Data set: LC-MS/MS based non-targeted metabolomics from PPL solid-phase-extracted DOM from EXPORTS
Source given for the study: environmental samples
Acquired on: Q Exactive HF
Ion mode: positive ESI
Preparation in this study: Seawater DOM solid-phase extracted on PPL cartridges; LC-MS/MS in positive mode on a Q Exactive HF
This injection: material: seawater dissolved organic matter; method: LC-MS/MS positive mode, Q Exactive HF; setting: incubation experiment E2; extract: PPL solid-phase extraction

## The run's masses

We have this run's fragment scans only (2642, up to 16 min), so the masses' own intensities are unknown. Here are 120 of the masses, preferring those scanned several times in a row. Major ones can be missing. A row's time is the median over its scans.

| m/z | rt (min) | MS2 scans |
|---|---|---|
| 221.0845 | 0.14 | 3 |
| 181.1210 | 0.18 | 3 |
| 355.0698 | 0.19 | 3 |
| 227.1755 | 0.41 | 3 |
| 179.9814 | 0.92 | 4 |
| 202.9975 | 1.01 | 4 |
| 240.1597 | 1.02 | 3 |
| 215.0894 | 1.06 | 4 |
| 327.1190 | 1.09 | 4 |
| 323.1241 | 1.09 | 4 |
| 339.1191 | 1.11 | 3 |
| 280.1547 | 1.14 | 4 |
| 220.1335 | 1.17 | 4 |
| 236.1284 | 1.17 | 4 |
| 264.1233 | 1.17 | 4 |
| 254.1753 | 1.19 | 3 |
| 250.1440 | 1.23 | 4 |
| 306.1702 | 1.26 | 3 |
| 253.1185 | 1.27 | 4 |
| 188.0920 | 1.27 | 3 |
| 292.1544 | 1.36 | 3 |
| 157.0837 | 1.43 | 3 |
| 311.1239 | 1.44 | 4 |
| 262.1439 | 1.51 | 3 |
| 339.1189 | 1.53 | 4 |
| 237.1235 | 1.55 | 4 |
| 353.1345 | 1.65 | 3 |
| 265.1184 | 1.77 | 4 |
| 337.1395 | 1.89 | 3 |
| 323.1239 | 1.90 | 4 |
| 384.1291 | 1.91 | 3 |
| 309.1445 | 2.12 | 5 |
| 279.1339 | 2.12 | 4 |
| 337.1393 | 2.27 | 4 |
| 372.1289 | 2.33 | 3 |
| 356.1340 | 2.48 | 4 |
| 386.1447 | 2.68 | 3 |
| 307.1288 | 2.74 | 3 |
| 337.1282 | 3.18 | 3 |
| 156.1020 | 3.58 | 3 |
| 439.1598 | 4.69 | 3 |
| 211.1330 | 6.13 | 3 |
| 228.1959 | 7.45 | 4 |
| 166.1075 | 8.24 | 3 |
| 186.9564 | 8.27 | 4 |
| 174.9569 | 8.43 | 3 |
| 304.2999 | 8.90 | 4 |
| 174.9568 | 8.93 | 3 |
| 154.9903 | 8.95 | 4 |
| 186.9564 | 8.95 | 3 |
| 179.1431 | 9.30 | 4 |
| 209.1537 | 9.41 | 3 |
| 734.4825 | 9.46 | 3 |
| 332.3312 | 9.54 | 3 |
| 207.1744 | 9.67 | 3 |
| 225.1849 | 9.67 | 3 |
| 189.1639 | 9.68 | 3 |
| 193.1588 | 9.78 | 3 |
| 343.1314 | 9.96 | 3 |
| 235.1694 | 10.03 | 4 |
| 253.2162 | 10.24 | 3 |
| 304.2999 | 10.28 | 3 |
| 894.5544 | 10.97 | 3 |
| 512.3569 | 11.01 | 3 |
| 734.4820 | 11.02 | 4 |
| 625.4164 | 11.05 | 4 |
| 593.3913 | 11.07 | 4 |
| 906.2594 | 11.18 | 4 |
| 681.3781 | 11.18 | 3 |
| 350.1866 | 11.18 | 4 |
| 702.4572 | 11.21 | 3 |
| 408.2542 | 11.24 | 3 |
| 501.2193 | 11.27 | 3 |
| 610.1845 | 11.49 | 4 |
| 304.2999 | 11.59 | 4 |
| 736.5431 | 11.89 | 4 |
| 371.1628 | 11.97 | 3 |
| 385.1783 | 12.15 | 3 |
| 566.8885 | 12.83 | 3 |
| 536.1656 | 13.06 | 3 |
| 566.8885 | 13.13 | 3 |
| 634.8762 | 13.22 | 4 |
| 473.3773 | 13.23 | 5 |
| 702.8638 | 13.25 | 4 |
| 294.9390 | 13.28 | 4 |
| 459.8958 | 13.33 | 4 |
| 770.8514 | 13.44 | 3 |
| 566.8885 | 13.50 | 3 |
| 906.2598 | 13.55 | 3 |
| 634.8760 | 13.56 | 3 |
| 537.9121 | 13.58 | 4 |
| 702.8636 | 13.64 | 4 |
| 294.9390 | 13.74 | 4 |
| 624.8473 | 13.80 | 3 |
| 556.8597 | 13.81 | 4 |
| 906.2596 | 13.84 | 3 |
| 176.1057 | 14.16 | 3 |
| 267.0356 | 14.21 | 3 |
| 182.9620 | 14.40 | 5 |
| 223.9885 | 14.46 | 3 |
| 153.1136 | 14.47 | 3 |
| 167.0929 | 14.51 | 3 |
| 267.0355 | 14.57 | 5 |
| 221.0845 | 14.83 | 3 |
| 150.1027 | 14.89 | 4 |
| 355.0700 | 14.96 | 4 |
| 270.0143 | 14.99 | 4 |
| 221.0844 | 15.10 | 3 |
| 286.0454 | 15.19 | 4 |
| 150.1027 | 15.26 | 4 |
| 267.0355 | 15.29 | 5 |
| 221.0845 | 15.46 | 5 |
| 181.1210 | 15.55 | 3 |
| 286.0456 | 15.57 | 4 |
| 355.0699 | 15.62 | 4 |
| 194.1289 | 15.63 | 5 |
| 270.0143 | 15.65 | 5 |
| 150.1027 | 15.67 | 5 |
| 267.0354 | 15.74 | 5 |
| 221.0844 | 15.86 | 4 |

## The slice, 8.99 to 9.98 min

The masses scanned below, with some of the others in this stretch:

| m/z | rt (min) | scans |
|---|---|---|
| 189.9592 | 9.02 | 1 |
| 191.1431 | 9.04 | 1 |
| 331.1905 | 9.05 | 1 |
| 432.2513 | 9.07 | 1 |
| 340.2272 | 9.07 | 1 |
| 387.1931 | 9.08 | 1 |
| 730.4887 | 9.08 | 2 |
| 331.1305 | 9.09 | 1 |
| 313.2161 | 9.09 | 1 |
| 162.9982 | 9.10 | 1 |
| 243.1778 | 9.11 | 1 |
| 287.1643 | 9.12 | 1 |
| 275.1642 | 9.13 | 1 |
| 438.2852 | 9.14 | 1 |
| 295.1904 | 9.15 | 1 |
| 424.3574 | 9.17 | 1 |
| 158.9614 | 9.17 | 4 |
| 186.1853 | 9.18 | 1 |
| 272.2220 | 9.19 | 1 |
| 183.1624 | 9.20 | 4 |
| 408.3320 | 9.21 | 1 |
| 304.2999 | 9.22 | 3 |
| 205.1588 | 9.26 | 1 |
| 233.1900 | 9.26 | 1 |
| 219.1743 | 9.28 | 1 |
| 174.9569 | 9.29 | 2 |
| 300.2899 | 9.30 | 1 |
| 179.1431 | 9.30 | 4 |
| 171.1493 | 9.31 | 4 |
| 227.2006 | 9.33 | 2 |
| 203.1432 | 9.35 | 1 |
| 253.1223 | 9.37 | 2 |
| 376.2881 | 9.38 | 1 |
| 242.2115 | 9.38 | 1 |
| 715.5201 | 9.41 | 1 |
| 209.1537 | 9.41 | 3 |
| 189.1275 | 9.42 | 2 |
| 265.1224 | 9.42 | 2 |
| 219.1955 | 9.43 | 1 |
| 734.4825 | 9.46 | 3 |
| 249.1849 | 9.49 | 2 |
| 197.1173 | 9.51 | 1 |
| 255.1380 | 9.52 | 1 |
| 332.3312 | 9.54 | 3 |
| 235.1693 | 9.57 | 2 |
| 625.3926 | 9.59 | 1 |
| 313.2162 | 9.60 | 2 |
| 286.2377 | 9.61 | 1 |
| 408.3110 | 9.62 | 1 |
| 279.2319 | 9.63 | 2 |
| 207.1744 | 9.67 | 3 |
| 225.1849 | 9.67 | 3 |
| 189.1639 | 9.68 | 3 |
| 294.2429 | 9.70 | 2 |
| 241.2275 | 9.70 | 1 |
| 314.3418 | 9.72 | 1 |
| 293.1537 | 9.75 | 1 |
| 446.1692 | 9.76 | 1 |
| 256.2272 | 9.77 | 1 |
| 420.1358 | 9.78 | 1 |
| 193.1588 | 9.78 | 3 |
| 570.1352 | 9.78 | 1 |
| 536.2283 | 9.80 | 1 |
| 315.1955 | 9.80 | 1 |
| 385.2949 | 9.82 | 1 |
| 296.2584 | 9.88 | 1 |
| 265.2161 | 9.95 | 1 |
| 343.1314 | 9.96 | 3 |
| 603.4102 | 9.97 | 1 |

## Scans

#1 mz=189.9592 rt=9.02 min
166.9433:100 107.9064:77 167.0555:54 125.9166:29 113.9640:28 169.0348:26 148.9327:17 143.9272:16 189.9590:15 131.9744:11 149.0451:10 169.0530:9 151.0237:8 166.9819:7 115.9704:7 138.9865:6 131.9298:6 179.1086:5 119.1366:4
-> Likely inorganic or metal-containing ion. Estimated probability 0.80.

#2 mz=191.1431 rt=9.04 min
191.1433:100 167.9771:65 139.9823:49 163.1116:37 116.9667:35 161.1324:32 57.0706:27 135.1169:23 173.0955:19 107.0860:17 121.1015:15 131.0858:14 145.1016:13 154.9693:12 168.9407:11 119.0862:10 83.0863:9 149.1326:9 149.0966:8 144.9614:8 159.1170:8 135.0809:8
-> Ion formula C13H19O+; adduct and structure open. A better scan would help confirm this. Estimated probability 0.98.
Peak assignments:
  57.0706 = C4H9+
  83.0863 = C6H11+
  107.0860 = C8H11+ (C5H8O lost)
  119.0862 = C9H11+ (C4H8O lost)
  121.1015 = C9H13+ (C4H6O lost)
  131.0858 = C10H11+ (C3H8O lost)
  135.0809 = C9H11O+ (C4H8 lost)
  135.1169 = C10H15+ (C3H4O lost)
  145.1016 = C11H13+ (C2H6O lost)
  149.0966 = C10H13O+ (C3H6 lost)
  149.1326 = C11H17+ (C2H2O lost)
  159.1170 = C12H15+ (CH4O lost)
  161.1324 = C12H17+ (CH2O lost)
  163.1116 = C11H15O+ (C2H4 lost)
  191.1433 = C13H19O+ precursor

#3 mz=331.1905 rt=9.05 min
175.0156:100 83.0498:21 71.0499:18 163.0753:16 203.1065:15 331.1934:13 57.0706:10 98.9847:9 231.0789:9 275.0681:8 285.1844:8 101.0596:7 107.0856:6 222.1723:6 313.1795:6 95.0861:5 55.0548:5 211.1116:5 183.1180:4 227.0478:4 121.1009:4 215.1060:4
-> Best ion formula, uncertain: C20H27O4+.

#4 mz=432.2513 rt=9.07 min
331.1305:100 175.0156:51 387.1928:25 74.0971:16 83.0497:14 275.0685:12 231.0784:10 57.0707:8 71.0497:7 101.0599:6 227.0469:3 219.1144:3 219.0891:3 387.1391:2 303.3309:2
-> By mass alone: 101.0599 C5H9O2+, 83.0497 C5H7O+, 74.0971 C4H12N+, 71.0497 C4H7O+. No confident formula. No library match.

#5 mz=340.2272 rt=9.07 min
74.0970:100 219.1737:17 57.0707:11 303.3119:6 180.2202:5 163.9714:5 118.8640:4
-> Best ion formula, uncertain: C22H30NO2+. Estimated probability 0.80.
Peak assignments:
  57.0707 = C4H9+
  74.0970 = C4H12N+

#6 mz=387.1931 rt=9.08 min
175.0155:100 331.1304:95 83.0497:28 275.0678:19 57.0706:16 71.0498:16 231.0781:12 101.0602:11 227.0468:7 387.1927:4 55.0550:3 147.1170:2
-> Best ion formula, uncertain: C21H27N2O5+. Estimated probability 0.75.
Peak assignments:
  57.0706 = C4H9+
  71.0498 = C4H7O+
  83.0497 = C5H7O+
  101.0602 = C5H9O2+
  227.0468 = C12H7N2O3+
  231.0781 = C12H11N2O3+
  275.0678 = C13H11N2O5+
  331.1304 = C17H19N2O5+ (C4H8 lost)
  387.1927 = C21H27N2O5+ precursor

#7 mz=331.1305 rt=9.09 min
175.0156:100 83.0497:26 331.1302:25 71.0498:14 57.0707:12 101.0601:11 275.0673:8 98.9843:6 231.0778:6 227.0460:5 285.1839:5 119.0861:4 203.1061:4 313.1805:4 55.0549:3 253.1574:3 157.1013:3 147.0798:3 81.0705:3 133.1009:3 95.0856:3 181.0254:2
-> Candidate ion formulas, none certain: C15H24O6P+ 0.62; C20H20NaO3+ 0.12. The first would be C15H23O6P as [M+H]+. If C15H24O6P+: peaks explained: 175.0156 C6H8O4P+, 119.0861 C9H11+, 101.0601 C5H9O2+, 98.9843 H4O4P+, 83.0497 C5H7O+, 71.0498 C4H7O+, 57.0707 C4H9+. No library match.

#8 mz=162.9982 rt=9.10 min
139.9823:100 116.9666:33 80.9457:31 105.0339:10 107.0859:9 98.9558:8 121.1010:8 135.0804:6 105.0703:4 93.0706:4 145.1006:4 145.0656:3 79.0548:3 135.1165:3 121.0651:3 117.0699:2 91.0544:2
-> Likely inorganic or metal-containing ion. A better scan would help confirm this. Estimated probability 0.78.

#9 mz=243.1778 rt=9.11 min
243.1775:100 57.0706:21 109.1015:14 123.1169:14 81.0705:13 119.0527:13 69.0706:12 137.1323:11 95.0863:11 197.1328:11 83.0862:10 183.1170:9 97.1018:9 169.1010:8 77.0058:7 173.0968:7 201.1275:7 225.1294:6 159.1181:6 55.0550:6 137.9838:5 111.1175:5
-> Candidate ion formulas, none certain: C14H27OS+ 0.50. If C14H27OS+: assigned ions: 137.1323 C10H17+, 123.1169 C9H15+, 119.0527 C5H11OS+, 111.1175 C8H15+, 109.1015 C8H13+, 97.1018 C7H13+, 95.0863 C7H11+, 83.0862 C6H11+, 81.0705 C6H9+, 77.0058 C2H5OS+, 69.0706 C5H9+, 57.0706 C4H9+, 55.0550 C4H7+. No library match.

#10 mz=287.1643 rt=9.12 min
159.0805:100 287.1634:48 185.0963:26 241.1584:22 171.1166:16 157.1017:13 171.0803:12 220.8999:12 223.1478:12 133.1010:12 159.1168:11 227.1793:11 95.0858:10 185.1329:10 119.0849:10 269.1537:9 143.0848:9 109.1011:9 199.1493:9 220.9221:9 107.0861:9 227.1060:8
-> Likely formula C18H22O3 ([M+H]+, ion C18H23O3+). Estimated probability 0.84.
Peak assignments:
  95.0858 = C7H11+
  107.0861 = C8H11+
  109.1011 = C8H13+
  133.1010 = C10H13+
  157.1017 = C12H13+
  159.0805 = C11H11O+
  159.1168 = C12H15+
  171.0803 = C12H11O+
  171.1166 = C13H15+
  185.0963 = C13H13O+
  185.1329 = C14H17+
  199.1493 = C15H19+ (C3H4O3 lost)
  269.1537 = C18H21O2+ (H2O lost)
  287.1634 = C18H23O3+ precursor
Ranked candidates for C18H22O3 [M+H]+:
  Cc1ccc2c(c1)C(=O)CC1C(C)(C(=O)O)CCCC21C 0.10
  CC(=O)c1ccc2c(c1)C1(C)CCCC2(C)C1CC(=O)O 0.05
  other 0.85

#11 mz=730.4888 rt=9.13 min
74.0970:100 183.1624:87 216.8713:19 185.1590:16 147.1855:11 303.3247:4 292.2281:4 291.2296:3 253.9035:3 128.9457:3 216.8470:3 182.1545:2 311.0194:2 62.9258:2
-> By mass alone: 74.0970 C4H12N+. Candidate ion formulas, none certain: C42H68NO9+ 0.52. The first would be C42H67NO9 as [M+H]+. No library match.

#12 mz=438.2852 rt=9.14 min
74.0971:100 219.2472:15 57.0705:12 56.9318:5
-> Best ion formula, uncertain: C24H40NO6+. A better scan would help confirm this. Estimated probability 0.72.
Peak assignments:
  57.0705 = C4H9+
  74.0971 = C4H12N+

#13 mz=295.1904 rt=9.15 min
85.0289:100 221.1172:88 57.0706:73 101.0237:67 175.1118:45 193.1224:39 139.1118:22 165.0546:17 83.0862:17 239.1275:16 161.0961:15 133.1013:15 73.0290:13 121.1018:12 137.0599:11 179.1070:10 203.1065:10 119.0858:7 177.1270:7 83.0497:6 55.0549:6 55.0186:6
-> Likely formula C17H26O4 ([M+H]+, ion C17H27O4+). Estimated probability 0.88.
Peak assignments:
  55.0186 = C3H3O+
  55.0549 = C4H7+
  57.0706 = C4H9+
  73.0290 = C3H5O2+
  83.0497 = C5H7O+
  83.0862 = C6H11+
  85.0289 = C4H5O2+
  101.0237 = C4H5O3+
  119.0858 = C9H11+
  121.1018 = C9H13+
  133.1013 = C10H13+
  137.0599 = C8H9O2+
  139.1118 = C9H15O+
  161.0961 = C11H13O+
  165.0546 = C9H9O3+
  175.1118 = C12H15O+
  179.1070 = C11H15O2+
  193.1224 = C12H17O2+
  221.1172 = C13H17O3+ (C4H10O lost)

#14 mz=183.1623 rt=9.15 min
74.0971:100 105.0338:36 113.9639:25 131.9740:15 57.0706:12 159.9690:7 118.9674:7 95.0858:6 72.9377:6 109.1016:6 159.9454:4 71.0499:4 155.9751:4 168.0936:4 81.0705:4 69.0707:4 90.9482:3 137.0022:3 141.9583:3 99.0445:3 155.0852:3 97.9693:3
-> By mass alone: 109.1016 C8H13+, 74.0971 C4H12N+. No confident formula. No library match.

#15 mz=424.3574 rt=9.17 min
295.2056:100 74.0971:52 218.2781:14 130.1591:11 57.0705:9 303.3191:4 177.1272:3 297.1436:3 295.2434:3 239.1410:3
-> Ion formula C29H46NO+; adduct and structure open.

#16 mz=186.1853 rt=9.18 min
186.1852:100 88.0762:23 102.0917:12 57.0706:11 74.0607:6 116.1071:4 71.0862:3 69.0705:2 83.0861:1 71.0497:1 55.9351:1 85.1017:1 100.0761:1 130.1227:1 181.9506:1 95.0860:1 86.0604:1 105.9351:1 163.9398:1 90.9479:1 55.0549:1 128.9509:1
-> [M+H]+ of C11H23NO; probably undecanamide, CCCCCCCCCCC(N)=O or a near isomer. Estimated probability 0.73.
Peak assignments:
  57.0706 = C4H9+
  69.0705 = C5H9+
  71.0497 = C4H7O+
  71.0862 = C5H11+
  74.0607 = C3H8NO+
  83.0861 = C6H11+
  85.1017 = C6H13+
  88.0762 = C4H10NO+ (C7H14 lost)
  100.0761 = C5H10NO+ (C6H14 lost)
  102.0917 = C5H12NO+ (C6H12 lost)
  116.1071 = C6H14NO+ (C5H10 lost)
  130.1227 = C7H16NO+ (C4H8 lost)
  186.1852 = C11H24NO+ precursor

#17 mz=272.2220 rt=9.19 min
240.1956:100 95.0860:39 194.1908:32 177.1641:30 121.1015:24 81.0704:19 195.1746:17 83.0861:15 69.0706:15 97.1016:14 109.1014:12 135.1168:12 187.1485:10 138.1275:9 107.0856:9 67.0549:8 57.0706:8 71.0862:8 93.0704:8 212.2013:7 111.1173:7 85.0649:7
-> Likely formula C15H29NO3 ([M+H]+, ion C15H30NO3+). Estimated probability 0.96.
Peak assignments:
  57.0706 = C4H9+
  67.0549 = C5H7+
  69.0706 = C5H9+
  71.0862 = C5H11+
  81.0704 = C6H9+
  83.0861 = C6H11+
  85.0649 = C5H9O+
  93.0704 = C7H9+
  95.0860 = C7H11+
  97.1016 = C7H13+
  107.0856 = C8H11+
  109.1014 = C8H13+
  111.1173 = C8H15+
  121.1015 = C9H13+
  135.1168 = C10H15+
  138.1275 = C9H16N+
  177.1641 = C13H21+
  187.1485 = C14H19+
  194.1908 = C13H24N+ (C2H6O3 lost)
  195.1746 = C13H23O+ (C2H7NO2 lost)
  212.2013 = C13H26NO+ (C2H4O2 lost)

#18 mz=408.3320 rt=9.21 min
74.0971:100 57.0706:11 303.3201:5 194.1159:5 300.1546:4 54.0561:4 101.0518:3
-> Best ion formula, uncertain: C21H46NO6+. Estimated probability 0.57.
Peak assignments:
  57.0706 = C4H9+
  74.0971 = C4H12N+

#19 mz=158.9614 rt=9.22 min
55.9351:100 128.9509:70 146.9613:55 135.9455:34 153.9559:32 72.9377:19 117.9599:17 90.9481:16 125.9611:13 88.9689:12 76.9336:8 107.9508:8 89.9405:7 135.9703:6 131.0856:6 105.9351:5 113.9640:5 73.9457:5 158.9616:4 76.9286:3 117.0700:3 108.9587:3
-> Likely salt cluster ion. Estimated probability 0.80.

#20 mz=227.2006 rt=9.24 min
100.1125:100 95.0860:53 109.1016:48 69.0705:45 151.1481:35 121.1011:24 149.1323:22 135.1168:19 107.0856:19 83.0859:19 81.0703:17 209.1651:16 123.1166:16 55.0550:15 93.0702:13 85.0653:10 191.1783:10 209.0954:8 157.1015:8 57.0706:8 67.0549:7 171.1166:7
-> Likely formula C14H26O2 ([M+H]+, ion C14H27O2+). Estimated probability 0.88.
Peak assignments:
  55.0550 = C4H7+
  57.0706 = C4H9+
  67.0549 = C5H7+
  69.0705 = C5H9+
  81.0703 = C6H9+
  83.0859 = C6H11+
  85.0653 = C5H9O+
  93.0702 = C7H9+
  95.0860 = C7H11+
  107.0856 = C8H11+
  109.1016 = C8H13+
  121.1011 = C9H13+
  123.1166 = C9H15+
  149.1323 = C11H17+
  151.1481 = C11H19+ (C3H8O2 lost)

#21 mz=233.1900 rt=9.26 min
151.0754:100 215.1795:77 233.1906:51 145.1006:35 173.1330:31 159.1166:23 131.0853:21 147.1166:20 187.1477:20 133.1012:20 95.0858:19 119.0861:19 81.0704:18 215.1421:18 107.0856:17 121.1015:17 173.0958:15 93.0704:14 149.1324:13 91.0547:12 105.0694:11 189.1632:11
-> Ion formula C16H25O+; adduct and structure open. Estimated probability 1.00.
Peak assignments:
  81.0704 = C6H9+
  91.0547 = C7H7+
  93.0704 = C7H9+
  95.0858 = C7H11+
  105.0694 = C8H9+
  107.0856 = C8H11+
  119.0861 = C9H11+
  121.1015 = C9H13+
  131.0853 = C10H11+
  133.1012 = C10H13+
  147.1166 = C11H15+ (C5H10O lost)
  149.1324 = C11H17+ (C5H8O lost)
  159.1166 = C12H15+ (C4H10O lost)
  173.1330 = C13H17+ (C3H8O lost)
  215.1795 = C16H23+ (H2O lost)
  233.1906 = C16H25O+ precursor

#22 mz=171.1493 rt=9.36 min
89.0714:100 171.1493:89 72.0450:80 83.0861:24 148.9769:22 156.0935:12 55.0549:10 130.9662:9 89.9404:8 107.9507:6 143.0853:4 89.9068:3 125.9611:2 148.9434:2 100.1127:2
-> Likely formula C9H18N2O ([M+H]+, ion C9H19N2O+). Estimated probability 0.88.
Peak assignments:
  55.0549 = C4H7+
  72.0450 = C3H6NO+ (C6H13N lost)
  83.0861 = C6H11+ (C3H8N2O lost)
  89.0714 = C3H9N2O+ (C6H10 lost)
  171.1493 = C9H19N2O+ precursor
Ranked candidates for C9H18N2O [M+H]+:
  3-Cyclohexyl-1,1-dimethylurea, CN(C)C(=O)NC1CCCCC1 0.49
  other 0.51

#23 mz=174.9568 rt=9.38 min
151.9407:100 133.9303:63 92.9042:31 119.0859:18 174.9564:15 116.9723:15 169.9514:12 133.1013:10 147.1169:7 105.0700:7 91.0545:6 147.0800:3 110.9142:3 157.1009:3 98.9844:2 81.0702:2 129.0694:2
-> Likely inorganic or metal-containing ion. Estimated probability 0.80.

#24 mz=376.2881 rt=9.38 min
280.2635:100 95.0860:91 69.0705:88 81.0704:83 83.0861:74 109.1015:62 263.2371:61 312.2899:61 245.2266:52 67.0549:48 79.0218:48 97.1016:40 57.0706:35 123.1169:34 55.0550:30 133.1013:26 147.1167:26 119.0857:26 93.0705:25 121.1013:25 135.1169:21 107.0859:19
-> By mass alone: 135.1169 C10H15+, 133.1013 C10H13+, 123.1169 C9H15+, 121.1013 C9H13+, 119.0857 C9H11+, 109.1015 C8H13+, 107.0859 C8H11+, 97.1016 C7H13+, 95.0860 C7H11+, 93.0705 C7H9+, 83.0861 C6H11+, 81.0704 C6H9+, 69.0705 C5H9+, 67.0549 C5H7+. No confident formula. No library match.

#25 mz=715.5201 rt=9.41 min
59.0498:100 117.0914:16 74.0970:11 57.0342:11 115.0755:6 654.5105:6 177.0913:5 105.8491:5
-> Likely PPG (12), CC(O)COC(C)COC(C)COC(C)COC(C)COC(C)COC(C)COC(C)COC(C)COC(C)COC(C)COC(C)CO (C36H74O13, [M+H]+). Estimated probability 0.87.
Peak assignments:
  57.0342 = C3H5O+
  59.0498 = C3H7O+
  115.0755 = C6H11O2+
  117.0914 = C6H13O2+
  177.0913 = C11H13O2+
Ranked candidates for C36H74O13 [M+H]+:
  PPG (12), CC(O)COC(C)COC(C)COC(C)COC(C)COC(C)COC(C)COC(C)COC(C)COC(C)COC(C)COC(C)CO 0.87
  other 0.13

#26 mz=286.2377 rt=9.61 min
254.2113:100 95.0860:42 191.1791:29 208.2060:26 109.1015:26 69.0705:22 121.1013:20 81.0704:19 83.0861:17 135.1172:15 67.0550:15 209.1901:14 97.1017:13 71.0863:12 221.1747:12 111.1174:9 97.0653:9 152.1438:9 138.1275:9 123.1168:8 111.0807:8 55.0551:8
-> Likely formula C16H31NO3 ([M+H]+, ion C16H32NO3+). Estimated probability 0.96.
Peak assignments:
  55.0551 = C4H7+
  67.0550 = C5H7+
  69.0705 = C5H9+
  71.0863 = C5H11+
  81.0704 = C6H9+
  83.0861 = C6H11+
  95.0860 = C7H11+
  97.0653 = C6H9O+
  97.1017 = C7H13+
  109.1015 = C8H13+
  111.0807 = C7H11O+
  111.1174 = C8H15+
  121.1013 = C9H13+
  123.1168 = C9H15+
  135.1172 = C10H15+
  138.1275 = C9H16N+
  152.1438 = C10H18N+
  191.1791 = C14H23+
  208.2060 = C14H26N+ (C2H6O3 lost)
  209.1901 = C14H25O+ (C2H7NO2 lost)

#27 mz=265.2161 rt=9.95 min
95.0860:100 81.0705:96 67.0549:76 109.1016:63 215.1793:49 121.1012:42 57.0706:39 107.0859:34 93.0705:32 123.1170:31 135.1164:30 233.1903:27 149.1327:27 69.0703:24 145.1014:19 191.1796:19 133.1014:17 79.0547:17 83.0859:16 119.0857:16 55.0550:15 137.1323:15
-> Tentatively the lipid FA 16:3 methyl ester (C17H28O2, [M+H]+). Estimated probability 0.50.
Peak assignments:
  55.0550 = C4H7+
  57.0706 = C4H9+
  67.0549 = C5H7+
  69.0703 = C5H9+
  79.0547 = C6H7+
  81.0705 = C6H9+
  83.0859 = C6H11+
  93.0705 = C7H9+
  95.0860 = C7H11+
  107.0859 = C8H11+
  109.1016 = C8H13+
  119.0857 = C9H11+
  121.1012 = C9H13+
  123.1170 = C9H15+
  133.1014 = C10H13+
  135.1164 = C10H15+
  137.1323 = C10H17+
  145.1014 = C11H13+
  149.1327 = C11H17+
  191.1796 = C14H23+ (C3H6O2 lost)
  215.1793 = C16H23+
  233.1903 = C16H25O+ (CH4O lost)

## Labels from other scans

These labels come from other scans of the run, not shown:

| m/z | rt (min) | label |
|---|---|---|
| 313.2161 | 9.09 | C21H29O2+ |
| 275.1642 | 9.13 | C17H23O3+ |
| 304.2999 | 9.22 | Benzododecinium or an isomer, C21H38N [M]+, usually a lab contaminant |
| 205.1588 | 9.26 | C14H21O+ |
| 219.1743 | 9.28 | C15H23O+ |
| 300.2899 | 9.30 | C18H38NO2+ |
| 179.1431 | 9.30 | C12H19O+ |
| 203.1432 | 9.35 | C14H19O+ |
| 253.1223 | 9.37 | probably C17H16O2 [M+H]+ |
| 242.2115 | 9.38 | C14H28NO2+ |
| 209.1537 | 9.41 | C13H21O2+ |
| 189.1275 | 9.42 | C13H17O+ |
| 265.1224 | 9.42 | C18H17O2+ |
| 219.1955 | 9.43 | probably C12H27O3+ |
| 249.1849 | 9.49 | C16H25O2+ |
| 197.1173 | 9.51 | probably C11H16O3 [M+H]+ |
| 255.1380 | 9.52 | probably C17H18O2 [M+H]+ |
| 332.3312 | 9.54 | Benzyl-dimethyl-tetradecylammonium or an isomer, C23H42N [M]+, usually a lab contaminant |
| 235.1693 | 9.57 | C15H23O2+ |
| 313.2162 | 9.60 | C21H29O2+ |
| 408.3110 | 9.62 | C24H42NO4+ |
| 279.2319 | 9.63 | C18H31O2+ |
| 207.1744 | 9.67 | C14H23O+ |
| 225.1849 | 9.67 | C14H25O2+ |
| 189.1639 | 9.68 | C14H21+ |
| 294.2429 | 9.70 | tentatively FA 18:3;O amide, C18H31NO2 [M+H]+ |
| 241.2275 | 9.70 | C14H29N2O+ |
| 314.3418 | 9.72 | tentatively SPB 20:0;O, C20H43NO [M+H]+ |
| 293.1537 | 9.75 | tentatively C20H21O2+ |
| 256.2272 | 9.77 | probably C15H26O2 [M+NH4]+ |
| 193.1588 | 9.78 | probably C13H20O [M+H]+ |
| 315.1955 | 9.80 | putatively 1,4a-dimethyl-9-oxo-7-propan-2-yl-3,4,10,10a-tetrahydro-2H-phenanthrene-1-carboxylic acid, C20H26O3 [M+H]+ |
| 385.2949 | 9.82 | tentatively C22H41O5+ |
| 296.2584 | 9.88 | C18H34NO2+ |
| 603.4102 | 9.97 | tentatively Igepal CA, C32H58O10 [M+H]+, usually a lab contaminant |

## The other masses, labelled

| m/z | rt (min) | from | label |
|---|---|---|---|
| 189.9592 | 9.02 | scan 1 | probably an inorganic or metal-containing ion |
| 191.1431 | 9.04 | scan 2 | probably C13H19O+ |
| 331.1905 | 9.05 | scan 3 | tentatively C20H27O4+ |
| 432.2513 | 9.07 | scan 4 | no label |
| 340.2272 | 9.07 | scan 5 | tentatively C22H30NO2+ |
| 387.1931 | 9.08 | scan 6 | tentatively C21H27N2O5+ |
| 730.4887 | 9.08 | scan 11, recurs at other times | no label (perhaps background, or a peak's tail) |
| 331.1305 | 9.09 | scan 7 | no label |
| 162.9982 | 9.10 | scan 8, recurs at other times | probably an inorganic or metal-containing ion (perhaps background, or a peak's tail) |
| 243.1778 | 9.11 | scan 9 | no label |
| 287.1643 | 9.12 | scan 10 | probably C18H22O3 [M+H]+ |
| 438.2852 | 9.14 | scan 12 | tentatively C24H40NO6+ |
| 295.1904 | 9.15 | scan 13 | probably C17H26O4 [M+H]+ |
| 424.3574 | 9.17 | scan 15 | probably C29H46NO+ |
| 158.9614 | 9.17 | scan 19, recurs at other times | probably a salt cluster ion (perhaps background, or a peak's tail) |
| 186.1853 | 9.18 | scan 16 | likely undecanamide or an isomer, C11H23NO [M+H]+ |
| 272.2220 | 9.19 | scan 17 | probably C15H29NO3 [M+H]+ |
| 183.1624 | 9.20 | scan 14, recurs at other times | no label (perhaps background, or a peak's tail) |
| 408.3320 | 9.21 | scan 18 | tentatively C21H46NO6+ |
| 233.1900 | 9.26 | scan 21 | C16H25O+ |
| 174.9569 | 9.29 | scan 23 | probably an inorganic or metal-containing ion |
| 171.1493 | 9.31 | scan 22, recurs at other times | probably C9H18N2O [M+H]+ (perhaps background, or a peak's tail) |
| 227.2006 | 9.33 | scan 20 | probably C14H26O2 [M+H]+ |
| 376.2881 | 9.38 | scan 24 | no label |
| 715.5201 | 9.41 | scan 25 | likely PPG (12), C36H74O13 [M+H]+, usually a lab contaminant |
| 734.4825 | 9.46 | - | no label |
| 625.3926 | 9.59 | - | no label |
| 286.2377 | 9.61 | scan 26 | probably C16H31NO3 [M+H]+ |
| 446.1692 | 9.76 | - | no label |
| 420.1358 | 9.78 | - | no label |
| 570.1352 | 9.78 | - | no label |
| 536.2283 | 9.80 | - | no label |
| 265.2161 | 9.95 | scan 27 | tentatively FA 16:3 methyl ester, C17H28O2 [M+H]+ |
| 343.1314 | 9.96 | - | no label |